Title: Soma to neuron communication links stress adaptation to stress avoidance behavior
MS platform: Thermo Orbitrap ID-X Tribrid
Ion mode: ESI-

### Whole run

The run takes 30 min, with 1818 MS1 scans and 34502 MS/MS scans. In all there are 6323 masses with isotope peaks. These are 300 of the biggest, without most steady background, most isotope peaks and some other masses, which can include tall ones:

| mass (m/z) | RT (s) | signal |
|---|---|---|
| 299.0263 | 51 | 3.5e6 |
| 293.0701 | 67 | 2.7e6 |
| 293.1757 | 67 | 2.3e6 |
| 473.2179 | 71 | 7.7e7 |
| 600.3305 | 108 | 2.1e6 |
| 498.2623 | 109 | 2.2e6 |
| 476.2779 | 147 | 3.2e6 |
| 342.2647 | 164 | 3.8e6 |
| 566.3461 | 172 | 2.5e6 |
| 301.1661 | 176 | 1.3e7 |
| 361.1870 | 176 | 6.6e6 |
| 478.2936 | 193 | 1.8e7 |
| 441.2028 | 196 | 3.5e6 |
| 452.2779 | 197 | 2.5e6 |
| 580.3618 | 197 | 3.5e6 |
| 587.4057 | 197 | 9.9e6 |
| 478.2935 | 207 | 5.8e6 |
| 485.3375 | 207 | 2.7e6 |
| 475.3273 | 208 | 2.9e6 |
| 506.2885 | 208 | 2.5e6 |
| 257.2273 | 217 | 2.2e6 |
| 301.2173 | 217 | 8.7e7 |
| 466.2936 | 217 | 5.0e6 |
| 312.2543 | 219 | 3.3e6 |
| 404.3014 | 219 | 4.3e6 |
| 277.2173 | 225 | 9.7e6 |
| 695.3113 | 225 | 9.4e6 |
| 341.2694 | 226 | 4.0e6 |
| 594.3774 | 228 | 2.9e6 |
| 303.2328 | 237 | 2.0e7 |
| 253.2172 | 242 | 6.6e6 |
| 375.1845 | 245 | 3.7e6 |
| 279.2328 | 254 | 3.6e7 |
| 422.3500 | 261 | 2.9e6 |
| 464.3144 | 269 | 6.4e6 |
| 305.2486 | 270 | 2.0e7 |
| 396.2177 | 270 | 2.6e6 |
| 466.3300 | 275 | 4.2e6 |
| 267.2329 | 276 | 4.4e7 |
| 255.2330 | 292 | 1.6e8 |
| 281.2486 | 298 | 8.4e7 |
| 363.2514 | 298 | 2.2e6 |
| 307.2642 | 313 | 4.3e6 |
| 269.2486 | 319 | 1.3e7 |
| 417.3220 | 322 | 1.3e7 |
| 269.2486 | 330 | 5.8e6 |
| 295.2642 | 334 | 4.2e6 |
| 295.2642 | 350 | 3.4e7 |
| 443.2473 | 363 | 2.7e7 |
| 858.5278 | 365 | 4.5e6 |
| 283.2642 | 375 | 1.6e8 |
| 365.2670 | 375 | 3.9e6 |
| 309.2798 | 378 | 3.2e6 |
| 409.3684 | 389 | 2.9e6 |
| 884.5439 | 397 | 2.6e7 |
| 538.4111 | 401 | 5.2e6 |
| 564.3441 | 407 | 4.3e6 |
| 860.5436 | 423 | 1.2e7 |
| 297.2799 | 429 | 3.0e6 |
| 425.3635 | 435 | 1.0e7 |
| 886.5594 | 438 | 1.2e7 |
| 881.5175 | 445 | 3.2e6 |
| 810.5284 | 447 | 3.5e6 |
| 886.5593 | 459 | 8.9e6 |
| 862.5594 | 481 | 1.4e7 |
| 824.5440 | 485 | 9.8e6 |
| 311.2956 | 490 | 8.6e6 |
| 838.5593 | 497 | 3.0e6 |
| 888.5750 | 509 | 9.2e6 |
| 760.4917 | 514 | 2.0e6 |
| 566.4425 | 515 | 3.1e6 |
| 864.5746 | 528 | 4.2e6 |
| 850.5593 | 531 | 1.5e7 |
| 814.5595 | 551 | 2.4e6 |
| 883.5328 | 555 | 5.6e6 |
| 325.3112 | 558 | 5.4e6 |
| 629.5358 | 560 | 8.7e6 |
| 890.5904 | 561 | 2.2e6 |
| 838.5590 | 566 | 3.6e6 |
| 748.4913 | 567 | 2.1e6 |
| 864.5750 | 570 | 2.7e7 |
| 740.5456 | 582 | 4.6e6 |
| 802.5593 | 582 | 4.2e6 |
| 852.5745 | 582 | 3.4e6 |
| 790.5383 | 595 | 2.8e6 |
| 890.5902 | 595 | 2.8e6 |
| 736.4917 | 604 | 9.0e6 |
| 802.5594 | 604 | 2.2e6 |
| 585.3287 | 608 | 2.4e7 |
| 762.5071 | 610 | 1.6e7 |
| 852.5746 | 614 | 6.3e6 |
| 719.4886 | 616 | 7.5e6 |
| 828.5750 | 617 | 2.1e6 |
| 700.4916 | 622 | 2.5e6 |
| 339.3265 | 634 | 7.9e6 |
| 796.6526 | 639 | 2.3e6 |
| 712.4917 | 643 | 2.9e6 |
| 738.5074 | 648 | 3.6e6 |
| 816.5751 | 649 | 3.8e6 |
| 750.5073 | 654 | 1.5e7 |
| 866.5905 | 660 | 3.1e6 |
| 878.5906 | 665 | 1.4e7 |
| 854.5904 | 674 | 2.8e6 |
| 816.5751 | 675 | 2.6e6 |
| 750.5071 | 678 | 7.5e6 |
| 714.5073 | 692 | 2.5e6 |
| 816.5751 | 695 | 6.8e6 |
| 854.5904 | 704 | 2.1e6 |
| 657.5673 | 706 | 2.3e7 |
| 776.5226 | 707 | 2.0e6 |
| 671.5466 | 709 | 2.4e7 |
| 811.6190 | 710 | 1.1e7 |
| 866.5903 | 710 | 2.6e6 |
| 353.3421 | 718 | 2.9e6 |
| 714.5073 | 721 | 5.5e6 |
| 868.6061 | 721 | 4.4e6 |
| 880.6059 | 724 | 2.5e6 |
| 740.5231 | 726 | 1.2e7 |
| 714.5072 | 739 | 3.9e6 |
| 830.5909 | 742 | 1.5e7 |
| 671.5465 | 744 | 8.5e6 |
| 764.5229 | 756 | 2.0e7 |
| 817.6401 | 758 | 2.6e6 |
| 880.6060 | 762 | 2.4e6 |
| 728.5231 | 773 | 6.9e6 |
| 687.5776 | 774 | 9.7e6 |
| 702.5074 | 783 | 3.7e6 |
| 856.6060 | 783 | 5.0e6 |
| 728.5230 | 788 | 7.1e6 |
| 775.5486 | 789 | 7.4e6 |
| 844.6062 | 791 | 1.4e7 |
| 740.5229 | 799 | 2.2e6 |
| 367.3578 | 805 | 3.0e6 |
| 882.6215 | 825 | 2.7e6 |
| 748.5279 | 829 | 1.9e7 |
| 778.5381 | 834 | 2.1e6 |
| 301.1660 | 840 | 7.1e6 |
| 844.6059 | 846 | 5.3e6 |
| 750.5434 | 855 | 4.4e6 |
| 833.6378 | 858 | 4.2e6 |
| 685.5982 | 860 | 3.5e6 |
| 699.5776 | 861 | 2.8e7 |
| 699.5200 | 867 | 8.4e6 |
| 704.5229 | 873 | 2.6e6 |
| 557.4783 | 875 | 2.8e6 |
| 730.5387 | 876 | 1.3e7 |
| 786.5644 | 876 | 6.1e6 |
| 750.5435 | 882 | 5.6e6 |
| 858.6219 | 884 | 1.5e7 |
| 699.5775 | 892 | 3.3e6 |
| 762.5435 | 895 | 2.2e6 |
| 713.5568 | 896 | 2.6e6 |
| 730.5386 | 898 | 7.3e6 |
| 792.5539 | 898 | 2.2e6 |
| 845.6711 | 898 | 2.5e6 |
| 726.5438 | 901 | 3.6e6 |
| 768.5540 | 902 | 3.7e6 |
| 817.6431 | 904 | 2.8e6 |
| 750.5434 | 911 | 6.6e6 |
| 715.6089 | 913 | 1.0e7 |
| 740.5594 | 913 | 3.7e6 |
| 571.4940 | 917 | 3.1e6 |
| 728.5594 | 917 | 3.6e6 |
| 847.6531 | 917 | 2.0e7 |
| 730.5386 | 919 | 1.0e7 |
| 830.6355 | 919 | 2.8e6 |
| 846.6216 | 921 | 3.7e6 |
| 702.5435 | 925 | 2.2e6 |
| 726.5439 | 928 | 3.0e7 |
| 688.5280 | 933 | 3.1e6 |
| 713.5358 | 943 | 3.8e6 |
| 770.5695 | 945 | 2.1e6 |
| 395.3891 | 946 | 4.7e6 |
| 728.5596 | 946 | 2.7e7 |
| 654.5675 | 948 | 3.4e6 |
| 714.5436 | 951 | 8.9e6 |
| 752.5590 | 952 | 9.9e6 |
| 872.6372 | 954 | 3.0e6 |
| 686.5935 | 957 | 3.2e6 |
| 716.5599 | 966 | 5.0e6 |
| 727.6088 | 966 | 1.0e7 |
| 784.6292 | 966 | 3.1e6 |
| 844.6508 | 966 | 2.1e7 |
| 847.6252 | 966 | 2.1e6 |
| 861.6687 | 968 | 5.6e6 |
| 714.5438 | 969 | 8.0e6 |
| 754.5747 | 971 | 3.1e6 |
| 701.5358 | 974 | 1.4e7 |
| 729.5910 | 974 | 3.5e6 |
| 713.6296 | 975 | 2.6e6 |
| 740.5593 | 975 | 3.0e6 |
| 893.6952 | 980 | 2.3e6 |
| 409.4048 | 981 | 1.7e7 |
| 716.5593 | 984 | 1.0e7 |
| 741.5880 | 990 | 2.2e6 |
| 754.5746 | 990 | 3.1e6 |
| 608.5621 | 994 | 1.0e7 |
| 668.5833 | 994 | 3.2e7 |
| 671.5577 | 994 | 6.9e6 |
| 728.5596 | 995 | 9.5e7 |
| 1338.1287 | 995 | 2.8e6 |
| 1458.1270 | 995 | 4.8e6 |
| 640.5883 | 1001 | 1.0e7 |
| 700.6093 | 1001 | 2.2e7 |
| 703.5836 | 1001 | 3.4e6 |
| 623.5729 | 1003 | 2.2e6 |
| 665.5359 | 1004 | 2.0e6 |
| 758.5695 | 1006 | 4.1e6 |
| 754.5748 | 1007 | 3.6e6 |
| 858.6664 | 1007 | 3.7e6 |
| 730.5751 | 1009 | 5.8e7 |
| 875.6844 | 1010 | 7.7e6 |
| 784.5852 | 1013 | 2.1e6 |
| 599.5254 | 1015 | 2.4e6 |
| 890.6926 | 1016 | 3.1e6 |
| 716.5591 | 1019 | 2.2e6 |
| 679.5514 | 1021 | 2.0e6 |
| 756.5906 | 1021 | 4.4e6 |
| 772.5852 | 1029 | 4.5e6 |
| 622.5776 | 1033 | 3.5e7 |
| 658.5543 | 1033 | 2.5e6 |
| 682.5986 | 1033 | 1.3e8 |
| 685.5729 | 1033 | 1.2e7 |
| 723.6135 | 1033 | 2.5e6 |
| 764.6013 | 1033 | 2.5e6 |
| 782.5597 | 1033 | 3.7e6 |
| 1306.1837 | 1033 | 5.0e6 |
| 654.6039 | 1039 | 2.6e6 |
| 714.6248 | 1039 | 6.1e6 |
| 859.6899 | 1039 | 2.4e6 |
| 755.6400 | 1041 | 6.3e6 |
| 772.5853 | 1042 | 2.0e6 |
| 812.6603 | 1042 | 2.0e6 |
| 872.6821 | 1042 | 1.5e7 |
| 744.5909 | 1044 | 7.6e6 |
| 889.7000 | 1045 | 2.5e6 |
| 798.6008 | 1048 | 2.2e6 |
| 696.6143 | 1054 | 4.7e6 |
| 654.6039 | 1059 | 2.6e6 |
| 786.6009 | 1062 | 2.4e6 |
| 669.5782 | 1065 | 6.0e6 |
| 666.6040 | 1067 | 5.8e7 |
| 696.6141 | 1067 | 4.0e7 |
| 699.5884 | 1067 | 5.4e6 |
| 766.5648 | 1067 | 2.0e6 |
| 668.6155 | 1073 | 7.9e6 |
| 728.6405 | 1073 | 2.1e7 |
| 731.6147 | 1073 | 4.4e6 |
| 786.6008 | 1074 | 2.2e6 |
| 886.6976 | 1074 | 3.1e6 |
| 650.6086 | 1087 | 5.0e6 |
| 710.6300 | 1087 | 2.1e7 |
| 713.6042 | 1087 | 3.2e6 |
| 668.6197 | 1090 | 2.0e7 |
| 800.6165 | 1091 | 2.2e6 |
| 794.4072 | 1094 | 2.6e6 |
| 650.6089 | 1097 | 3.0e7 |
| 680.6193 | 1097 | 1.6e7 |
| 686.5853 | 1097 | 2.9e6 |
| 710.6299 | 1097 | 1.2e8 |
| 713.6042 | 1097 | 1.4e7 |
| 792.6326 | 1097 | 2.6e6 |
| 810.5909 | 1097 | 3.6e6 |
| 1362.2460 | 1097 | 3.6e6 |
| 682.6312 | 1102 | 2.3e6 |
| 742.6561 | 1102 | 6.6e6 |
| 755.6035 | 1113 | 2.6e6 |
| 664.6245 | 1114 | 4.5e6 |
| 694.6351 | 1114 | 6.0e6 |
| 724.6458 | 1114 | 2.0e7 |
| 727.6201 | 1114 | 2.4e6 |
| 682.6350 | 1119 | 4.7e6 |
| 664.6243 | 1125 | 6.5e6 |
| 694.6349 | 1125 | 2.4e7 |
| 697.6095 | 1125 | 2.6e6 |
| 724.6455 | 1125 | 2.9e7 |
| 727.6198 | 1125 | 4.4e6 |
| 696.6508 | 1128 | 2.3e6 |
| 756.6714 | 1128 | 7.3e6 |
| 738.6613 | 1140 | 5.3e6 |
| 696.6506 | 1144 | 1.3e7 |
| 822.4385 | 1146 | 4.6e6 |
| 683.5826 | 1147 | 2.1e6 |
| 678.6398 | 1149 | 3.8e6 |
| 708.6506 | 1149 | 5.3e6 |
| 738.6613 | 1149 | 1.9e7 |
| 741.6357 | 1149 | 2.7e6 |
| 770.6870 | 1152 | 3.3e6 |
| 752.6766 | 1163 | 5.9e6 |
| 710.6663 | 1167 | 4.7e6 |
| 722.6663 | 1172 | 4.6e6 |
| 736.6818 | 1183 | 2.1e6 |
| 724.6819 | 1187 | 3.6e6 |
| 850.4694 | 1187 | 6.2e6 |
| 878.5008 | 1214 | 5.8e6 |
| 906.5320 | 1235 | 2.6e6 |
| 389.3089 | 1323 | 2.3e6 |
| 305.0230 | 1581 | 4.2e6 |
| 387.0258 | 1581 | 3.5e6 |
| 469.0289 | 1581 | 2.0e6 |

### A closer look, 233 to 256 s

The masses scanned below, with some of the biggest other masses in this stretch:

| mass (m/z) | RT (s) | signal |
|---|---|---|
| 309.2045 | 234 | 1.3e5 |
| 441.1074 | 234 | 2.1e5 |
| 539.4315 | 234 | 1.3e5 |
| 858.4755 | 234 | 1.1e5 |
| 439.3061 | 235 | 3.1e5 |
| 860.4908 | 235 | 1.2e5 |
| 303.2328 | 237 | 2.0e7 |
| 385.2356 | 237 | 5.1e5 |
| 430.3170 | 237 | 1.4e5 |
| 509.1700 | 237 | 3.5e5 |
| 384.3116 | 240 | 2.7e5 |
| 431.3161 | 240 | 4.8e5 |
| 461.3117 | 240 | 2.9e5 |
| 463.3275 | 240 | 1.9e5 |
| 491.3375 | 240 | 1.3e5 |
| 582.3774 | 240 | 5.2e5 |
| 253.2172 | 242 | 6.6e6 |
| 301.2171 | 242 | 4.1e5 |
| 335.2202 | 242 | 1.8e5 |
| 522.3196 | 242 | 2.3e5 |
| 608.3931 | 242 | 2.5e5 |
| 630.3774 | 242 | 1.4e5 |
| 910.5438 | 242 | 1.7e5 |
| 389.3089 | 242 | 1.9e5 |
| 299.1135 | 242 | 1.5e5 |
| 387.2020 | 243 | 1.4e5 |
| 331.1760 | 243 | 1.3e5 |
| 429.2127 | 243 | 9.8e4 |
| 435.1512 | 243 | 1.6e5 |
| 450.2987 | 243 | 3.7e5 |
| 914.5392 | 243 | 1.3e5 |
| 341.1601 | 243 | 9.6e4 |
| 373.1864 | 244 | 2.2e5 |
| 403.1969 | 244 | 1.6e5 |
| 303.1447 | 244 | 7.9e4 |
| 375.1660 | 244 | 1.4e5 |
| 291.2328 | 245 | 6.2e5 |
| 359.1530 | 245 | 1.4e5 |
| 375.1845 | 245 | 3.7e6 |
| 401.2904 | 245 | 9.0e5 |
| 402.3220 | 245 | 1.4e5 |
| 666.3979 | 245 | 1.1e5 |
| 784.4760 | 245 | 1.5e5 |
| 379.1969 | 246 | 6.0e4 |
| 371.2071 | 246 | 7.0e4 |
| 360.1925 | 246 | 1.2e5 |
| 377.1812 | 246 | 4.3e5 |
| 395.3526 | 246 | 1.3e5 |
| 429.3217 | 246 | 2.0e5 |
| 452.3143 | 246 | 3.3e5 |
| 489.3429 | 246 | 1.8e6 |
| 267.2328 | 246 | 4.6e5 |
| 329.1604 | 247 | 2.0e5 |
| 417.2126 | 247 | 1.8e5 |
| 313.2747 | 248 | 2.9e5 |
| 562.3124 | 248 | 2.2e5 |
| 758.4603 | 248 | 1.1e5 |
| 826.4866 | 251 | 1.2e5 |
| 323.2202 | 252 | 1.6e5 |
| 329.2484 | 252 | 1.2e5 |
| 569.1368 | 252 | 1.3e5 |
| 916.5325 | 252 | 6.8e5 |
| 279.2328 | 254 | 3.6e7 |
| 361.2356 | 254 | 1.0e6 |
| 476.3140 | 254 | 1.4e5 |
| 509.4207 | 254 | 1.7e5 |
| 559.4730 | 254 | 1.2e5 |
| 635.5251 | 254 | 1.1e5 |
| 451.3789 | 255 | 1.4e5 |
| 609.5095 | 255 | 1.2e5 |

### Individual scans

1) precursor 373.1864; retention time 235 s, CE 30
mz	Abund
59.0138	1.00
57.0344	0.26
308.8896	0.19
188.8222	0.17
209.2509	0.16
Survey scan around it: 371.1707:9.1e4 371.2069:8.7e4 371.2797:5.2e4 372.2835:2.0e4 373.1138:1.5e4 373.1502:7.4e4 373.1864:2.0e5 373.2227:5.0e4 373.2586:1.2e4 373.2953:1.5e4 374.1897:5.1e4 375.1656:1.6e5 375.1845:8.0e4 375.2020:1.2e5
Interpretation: The ion is C18H29O8-.
Annotated peaks: 59.0138 C2H3O2-; 57.0344 C3H5O-

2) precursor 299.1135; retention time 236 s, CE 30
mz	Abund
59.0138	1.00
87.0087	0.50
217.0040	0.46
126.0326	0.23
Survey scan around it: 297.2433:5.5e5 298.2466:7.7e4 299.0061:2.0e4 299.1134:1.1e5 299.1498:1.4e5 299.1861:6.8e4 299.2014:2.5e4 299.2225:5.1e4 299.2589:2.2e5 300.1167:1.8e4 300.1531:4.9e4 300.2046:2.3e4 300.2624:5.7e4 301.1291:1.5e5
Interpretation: Tentative composition C14H19O7-. The spectrum may be mixed.
Annotated peaks: 126.0326 C6H6O3-•; 87.0087 C3H3O3-; 59.0138 C2H3O2-

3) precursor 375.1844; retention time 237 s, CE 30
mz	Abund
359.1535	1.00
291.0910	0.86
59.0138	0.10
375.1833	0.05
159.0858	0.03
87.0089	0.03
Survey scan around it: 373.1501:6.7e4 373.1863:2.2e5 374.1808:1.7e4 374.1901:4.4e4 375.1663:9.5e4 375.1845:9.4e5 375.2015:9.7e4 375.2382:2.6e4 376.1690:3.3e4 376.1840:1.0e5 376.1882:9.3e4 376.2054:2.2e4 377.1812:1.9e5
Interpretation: Tentative formulas, best first: C18H31O6S-, score 0.29.

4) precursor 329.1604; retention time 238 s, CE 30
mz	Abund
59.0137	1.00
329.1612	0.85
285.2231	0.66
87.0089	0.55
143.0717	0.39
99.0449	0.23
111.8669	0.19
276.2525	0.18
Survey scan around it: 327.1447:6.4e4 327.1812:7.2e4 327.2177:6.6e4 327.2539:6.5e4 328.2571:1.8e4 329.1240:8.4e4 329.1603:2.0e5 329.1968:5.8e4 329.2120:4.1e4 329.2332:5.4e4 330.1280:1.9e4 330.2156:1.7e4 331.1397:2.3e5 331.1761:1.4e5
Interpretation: Tentative composition C16H25O7-. A better scan would help confirm this. The spectrum may be mixed.
Annotated peaks: 329.1612 precursor; 143.0717 C7H11O3-; 99.0449 C5H7O2-; 87.0089 C3H3O3-; 59.0137 C2H3O2-

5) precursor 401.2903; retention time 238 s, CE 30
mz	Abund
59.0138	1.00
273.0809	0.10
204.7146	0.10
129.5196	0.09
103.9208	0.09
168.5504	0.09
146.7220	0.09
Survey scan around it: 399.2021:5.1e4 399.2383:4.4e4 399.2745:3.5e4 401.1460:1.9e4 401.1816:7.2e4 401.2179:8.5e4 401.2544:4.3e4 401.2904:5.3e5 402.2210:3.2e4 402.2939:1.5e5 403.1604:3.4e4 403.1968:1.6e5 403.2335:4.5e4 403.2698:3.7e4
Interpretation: The ion is C22H41O6-.
Annotated peaks: 59.0138 C2H3O2-

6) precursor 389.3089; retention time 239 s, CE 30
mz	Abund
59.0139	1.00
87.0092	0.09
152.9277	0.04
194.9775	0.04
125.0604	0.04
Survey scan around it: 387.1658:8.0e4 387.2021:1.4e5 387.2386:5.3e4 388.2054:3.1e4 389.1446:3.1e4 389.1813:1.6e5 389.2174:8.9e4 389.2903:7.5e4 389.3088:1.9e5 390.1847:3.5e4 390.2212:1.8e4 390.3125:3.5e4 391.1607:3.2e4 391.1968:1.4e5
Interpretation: Tentative composition C21H42NO5-. The selected precursor is its M+1 isotope peak. The spectrum may be mixed.

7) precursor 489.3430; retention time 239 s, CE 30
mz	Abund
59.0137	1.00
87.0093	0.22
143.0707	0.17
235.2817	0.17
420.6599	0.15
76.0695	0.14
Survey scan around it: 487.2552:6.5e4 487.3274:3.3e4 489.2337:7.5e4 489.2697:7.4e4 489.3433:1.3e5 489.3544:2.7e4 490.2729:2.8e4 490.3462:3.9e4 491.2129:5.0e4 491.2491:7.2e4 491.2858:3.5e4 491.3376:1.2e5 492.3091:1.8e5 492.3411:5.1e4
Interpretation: Tentative composition C26H49O8-. A better scan would help confirm this. The spectrum may be mixed.
Annotated peaks: 143.0707 C7H11O3-; 87.0093 C3H3O3-; 59.0137 C2H3O2-

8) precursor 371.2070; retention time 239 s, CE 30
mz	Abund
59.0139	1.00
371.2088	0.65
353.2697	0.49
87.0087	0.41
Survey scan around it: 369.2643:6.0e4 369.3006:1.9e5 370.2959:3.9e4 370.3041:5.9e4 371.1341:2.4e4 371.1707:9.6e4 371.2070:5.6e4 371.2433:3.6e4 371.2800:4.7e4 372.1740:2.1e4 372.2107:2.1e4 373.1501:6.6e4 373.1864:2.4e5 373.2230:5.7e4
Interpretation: The ion is C19H31O7-. A better scan would help confirm this. The spectrum may be mixed.
Annotated peaks: 371.2088 precursor; 87.0087 C3H3O3-; 59.0139 C2H3O2-

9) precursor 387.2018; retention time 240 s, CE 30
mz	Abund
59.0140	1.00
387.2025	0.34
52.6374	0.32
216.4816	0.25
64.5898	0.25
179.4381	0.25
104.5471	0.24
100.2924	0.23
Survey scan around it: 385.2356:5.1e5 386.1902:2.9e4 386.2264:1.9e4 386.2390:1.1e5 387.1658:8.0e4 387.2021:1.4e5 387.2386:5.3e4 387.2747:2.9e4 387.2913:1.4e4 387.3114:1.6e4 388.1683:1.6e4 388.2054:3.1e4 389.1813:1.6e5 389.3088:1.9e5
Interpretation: The ion is C19H31O8-. A better scan would help confirm this. Much of the strong signal is not assigned to this ion. The spectrum may be mixed.

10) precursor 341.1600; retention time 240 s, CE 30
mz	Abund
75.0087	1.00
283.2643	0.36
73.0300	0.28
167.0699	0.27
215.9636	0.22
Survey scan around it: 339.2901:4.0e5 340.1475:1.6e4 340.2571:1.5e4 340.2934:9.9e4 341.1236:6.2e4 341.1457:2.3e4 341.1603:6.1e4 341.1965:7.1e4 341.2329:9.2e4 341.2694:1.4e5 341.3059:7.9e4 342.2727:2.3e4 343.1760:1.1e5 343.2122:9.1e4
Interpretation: Tentative composition C17H25O7-. The spectrum may be mixed.
Annotated peaks: 75.0087 C2H3O3-; 73.0300 C3H5O2-

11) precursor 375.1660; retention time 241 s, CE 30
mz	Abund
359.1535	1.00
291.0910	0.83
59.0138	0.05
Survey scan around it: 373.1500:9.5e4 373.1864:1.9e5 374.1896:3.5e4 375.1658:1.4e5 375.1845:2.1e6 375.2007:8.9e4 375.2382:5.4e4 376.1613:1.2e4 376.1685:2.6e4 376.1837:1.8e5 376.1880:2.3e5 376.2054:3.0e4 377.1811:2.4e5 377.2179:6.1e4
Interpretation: Tentative composition C17H27O9-. A better scan would help confirm this. Much of the strong signal is not assigned to this ion. The spectrum may be mixed.

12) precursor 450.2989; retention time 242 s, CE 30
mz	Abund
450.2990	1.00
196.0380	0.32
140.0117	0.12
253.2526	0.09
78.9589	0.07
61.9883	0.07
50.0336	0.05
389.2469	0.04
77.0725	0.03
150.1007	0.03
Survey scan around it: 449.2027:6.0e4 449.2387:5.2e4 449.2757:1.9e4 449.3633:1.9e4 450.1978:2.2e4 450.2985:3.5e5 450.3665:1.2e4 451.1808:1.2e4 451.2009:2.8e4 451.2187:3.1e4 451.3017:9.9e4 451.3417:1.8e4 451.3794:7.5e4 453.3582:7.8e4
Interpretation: The ion is C22H45NO6P-. Likely class: Glycerophospholipids.
Annotated peaks: 450.2990 precursor; 389.2469 C20H38O5P- loss of C2H7NO; 196.0380 C5H11NO5P-; 140.0117 C2H7NO4P-; 78.9589 O3P-

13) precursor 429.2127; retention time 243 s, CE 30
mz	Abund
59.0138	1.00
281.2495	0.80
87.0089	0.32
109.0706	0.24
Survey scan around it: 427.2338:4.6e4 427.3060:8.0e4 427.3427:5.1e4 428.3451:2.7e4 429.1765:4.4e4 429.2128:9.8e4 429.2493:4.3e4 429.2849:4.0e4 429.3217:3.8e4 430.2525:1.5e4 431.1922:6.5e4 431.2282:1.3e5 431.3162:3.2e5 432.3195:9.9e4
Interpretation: Tentative composition C21H33O9-. A better scan would help confirm this. The spectrum may be mixed.
Annotated peaks: 87.0089 C3H3O3-; 59.0138 C2H3O2-

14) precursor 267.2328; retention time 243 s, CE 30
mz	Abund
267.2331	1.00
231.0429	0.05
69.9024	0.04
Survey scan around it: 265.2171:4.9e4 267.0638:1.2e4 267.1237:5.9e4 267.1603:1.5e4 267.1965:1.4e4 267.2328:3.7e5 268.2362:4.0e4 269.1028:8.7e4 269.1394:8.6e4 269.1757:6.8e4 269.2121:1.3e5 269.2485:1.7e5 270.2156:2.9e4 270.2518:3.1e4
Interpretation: The ion is C17H31O2-. A better scan would help confirm this.

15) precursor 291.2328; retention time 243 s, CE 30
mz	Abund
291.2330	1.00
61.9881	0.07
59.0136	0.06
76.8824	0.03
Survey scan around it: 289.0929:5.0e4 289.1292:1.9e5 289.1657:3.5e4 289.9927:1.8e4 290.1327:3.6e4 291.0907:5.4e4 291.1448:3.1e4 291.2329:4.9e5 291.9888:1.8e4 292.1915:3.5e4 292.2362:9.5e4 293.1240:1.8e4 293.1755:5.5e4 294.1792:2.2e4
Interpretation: The ion is C19H31O2-. A better scan would help confirm this.

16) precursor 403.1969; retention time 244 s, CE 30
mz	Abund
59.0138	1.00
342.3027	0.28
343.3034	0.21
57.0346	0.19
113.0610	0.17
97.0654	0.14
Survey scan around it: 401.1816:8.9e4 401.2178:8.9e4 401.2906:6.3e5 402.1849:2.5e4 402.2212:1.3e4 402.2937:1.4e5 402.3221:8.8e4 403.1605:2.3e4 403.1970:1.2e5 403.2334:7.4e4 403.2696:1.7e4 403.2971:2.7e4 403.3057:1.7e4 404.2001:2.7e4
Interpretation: Tentative composition C19H31O9-. A better scan would help confirm this. The spectrum may be mixed.
Annotated peaks: 113.0610 C6H9O2-; 97.0654 C6H9O-; 59.0138 C2H3O2-; 57.0346 C3H5O-

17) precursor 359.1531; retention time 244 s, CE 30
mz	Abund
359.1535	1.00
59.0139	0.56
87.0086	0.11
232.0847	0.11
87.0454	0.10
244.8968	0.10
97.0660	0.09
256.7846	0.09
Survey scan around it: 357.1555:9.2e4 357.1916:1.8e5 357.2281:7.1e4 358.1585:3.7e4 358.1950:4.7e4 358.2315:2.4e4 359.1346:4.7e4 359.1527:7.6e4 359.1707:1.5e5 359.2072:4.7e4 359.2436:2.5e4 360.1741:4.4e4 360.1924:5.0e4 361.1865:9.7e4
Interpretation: Tentative formulas, best first: C17H27O6S-, score 0.34; C18H20FN4O3-, score 0.09. The spectrum may be mixed.

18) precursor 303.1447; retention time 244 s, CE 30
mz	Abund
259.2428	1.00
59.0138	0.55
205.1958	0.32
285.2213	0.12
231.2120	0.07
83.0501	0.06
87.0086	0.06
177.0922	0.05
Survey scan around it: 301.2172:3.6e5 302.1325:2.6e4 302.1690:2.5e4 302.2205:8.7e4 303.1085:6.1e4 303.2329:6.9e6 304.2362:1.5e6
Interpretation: Tentative composition C14H23O7-. A better scan would help confirm this. The spectrum may be mixed.

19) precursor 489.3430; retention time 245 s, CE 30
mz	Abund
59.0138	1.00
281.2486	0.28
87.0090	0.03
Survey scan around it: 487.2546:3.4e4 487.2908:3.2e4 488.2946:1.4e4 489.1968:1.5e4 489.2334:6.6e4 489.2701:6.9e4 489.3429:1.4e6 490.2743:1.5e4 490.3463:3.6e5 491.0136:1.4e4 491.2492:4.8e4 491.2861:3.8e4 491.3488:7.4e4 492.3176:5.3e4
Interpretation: Tentative composition C26H49O8-. A better scan would help confirm this.
Annotated peaks: 281.2486 C18H33O2-; 59.0138 C2H3O2-

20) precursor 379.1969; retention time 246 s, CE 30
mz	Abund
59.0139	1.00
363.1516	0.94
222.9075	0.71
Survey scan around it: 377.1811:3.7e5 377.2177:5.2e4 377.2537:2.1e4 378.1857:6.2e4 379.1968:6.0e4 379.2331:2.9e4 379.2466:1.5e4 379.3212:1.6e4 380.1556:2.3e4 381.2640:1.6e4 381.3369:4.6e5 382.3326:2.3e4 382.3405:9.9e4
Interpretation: Tentative composition C17H31O9-. This ion alone may not settle the call.

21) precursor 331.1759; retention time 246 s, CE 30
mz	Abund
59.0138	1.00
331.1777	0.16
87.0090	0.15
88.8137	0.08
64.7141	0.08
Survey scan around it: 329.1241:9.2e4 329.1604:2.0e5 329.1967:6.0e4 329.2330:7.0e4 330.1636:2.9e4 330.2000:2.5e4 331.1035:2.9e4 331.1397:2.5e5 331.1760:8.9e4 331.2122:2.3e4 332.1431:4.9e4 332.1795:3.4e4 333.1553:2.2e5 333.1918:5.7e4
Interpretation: Tentative composition C16H27O7-. A better scan would help confirm this. The spectrum may be mixed.
Annotated peaks: 331.1777 precursor; 87.0090 C3H3O3-; 59.0138 C2H3O2-

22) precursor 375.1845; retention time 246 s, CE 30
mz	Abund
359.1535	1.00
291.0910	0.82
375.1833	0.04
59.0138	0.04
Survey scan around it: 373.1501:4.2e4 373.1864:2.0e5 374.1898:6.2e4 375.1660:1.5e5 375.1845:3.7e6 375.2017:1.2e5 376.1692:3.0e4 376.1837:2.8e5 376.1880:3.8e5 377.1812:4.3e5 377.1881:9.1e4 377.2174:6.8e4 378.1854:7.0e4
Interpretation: Tentative composition C18H29O8-. The selected precursor is its M+2 isotope peak.

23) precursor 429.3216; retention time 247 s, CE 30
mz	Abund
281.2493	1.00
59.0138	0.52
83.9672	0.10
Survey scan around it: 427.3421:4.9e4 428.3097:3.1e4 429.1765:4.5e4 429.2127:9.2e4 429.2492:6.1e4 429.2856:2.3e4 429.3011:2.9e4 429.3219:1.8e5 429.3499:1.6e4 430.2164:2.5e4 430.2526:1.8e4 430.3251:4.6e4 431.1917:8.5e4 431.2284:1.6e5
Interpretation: Tentative composition C24H45O6-. A better scan would help confirm this. The spectrum may be mixed.
Annotated peaks: 281.2493 C18H33O2-; 59.0138 C2H3O2-

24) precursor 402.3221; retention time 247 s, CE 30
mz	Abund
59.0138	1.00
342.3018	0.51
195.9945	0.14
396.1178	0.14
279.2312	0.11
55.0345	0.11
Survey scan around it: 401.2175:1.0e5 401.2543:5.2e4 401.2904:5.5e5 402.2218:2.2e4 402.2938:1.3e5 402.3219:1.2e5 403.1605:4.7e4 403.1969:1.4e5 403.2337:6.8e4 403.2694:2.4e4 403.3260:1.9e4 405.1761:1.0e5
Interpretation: Tentative composition C22H44NO5-. The spectrum may be mixed.
Annotated peaks: 342.3018 C20H40NO3- loss of C2H4O2; 59.0138 C2H3O2-

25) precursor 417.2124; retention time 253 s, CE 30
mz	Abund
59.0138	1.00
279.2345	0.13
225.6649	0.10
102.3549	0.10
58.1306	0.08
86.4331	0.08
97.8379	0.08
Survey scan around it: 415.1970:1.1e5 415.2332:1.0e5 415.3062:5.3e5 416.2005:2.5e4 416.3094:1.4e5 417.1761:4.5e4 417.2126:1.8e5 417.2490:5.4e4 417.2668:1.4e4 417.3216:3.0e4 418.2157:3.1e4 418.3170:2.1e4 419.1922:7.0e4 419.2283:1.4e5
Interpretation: The ion is C20H33O9-. A better scan would help confirm this.
Annotated peaks: 59.0138 C2H3O2-

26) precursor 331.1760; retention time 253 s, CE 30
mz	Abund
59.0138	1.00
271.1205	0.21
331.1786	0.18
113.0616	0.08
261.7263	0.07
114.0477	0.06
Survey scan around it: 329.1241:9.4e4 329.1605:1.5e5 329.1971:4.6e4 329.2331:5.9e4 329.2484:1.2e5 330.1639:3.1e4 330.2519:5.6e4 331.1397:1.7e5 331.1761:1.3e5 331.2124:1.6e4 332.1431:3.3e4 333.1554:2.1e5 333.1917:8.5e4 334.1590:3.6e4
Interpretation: The ion is C16H27O7-. A better scan would help confirm this. The spectrum may be mixed.
Annotated peaks: 331.1786 precursor; 113.0616 C6H9O2-; 59.0138 C2H3O2-

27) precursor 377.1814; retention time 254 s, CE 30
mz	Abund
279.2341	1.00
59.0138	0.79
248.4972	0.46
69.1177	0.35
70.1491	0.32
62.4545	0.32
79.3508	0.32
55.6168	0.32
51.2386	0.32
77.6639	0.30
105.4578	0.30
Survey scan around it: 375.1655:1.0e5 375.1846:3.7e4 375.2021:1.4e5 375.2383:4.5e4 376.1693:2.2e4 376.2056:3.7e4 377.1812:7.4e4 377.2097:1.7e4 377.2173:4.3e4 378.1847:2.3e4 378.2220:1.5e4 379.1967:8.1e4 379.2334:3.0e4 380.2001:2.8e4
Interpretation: The ion is C17H29O9-. A better scan would help confirm this. Much of the strong signal is not assigned to this ion.

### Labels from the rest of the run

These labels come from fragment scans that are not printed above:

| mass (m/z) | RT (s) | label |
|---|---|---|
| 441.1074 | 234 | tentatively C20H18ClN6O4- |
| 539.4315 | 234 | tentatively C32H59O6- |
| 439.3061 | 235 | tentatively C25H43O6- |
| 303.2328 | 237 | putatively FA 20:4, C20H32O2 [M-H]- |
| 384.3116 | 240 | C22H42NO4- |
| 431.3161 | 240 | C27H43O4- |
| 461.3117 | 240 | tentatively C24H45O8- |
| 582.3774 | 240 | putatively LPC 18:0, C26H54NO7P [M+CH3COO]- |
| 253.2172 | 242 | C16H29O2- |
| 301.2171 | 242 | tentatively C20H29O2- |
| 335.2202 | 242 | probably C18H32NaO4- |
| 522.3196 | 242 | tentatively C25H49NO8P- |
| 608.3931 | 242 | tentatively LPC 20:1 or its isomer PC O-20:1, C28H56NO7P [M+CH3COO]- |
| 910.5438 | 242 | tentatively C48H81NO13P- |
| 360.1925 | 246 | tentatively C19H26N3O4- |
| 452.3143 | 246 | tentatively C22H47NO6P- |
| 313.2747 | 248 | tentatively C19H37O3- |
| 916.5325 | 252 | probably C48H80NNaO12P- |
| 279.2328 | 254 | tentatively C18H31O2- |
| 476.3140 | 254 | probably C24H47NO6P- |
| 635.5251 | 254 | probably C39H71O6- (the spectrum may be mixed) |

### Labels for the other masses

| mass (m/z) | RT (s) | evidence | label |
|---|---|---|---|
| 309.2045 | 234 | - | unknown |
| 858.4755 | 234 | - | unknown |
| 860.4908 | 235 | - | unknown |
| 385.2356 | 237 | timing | probably [M-H+CH3COONa]- of the molecule that gives 303.2328 (putatively FA 20:4) |
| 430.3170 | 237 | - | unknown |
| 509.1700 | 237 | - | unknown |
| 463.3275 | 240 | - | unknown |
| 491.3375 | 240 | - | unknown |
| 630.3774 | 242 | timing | probably [M-H+CH3COONa]- of the molecule that gives 608.3931 (tentatively LPC 20:1 or its isomer PC O-20:1) |
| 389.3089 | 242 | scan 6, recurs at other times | perhaps an isotope peak of C21H42NO5- (perhaps background, or a peak's tail) |
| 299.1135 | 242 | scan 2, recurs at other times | tentatively C14H19O7- (the spectrum may be mixed) (perhaps background, or a peak's tail) |
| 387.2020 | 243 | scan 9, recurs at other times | probably C19H31O8- (the spectrum may be mixed) (perhaps background, or a peak's tail) |
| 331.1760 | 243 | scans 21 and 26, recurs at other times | tentatively C16H27O7- (the spectrum may be mixed) (perhaps background, or a peak's tail) |
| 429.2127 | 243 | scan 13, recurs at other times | tentatively C21H33O9- (the spectrum may be mixed) (perhaps background, or a peak's tail) |
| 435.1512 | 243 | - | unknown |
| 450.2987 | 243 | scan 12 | C22H45NO6P- |
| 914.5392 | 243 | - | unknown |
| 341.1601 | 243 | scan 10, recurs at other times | tentatively C17H25O7- (the spectrum may be mixed) (perhaps background, or a peak's tail) |
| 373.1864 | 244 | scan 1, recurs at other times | C18H29O8- (perhaps background, or a peak's tail) |
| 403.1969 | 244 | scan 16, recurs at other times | tentatively C19H31O9- (the spectrum may be mixed) (perhaps background, or a peak's tail) |
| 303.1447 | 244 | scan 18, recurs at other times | tentatively C14H23O7- (the spectrum may be mixed) (perhaps background, or a peak's tail) |
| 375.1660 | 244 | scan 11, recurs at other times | tentatively C17H27O9- (the spectrum may be mixed) (perhaps background, or a peak's tail) |
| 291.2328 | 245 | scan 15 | probably C19H31O2- |
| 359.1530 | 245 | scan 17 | unknown |
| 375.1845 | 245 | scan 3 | unknown |
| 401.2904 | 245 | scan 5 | C22H41O6- |
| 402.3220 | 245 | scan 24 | tentatively C22H44NO5- (the spectrum may be mixed) |
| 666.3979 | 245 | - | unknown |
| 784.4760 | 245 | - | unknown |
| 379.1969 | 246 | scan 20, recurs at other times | tentatively C17H31O9- (perhaps background, or a peak's tail) |
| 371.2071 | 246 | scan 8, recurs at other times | probably C19H31O7- (the spectrum may be mixed) (perhaps background, or a peak's tail) |
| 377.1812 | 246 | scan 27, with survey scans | probably an isotope peak of 375.1845, and not the ion that its scan alone suggests |
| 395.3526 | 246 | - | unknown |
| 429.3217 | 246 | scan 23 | tentatively C24H45O6- (the spectrum may be mixed) |
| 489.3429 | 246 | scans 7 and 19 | tentatively C26H49O8- (the spectrum may be mixed) |
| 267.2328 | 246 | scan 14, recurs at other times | probably C17H31O2- (perhaps background, or a peak's tail) |
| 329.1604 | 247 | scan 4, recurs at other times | tentatively C16H25O7- (the spectrum may be mixed) (perhaps background, or a peak's tail) |
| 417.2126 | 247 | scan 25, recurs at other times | probably C20H33O9- (perhaps background, or a peak's tail) |
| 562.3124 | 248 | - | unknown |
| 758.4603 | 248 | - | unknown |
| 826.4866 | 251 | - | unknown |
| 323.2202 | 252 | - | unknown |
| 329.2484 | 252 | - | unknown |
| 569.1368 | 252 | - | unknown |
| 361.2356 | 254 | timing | probably [M-H+CH3COONa]- of the molecule that gives 279.2328 (tentatively C18H32O2) |
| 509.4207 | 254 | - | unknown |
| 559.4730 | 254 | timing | probably [2M-H]- of the molecule that gives 279.2328 (tentatively C18H32O2) |
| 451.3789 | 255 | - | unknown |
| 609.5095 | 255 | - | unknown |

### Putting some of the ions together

- At 237 s, 2 masses probably come from one molecule, putatively FA 20:4 (C20H32O2): 303.2328 [M-H]- and 385.2356 [M-H+CH3COONa]-.
- At 242 s, 2 masses probably come from one molecule, tentatively LPC 20:1 or its isomer PC O-20:1 (C28H56NO7P): 608.3931 [M+CH3COO]- and 630.3774 [M-H+CH3COONa]-.
- At 254 s, 3 masses probably come from one molecule, C18H32O2: 279.2328 [M-H]-, 361.2356 [M-H+CH3COONa]- and 559.4730 [2M-H]-.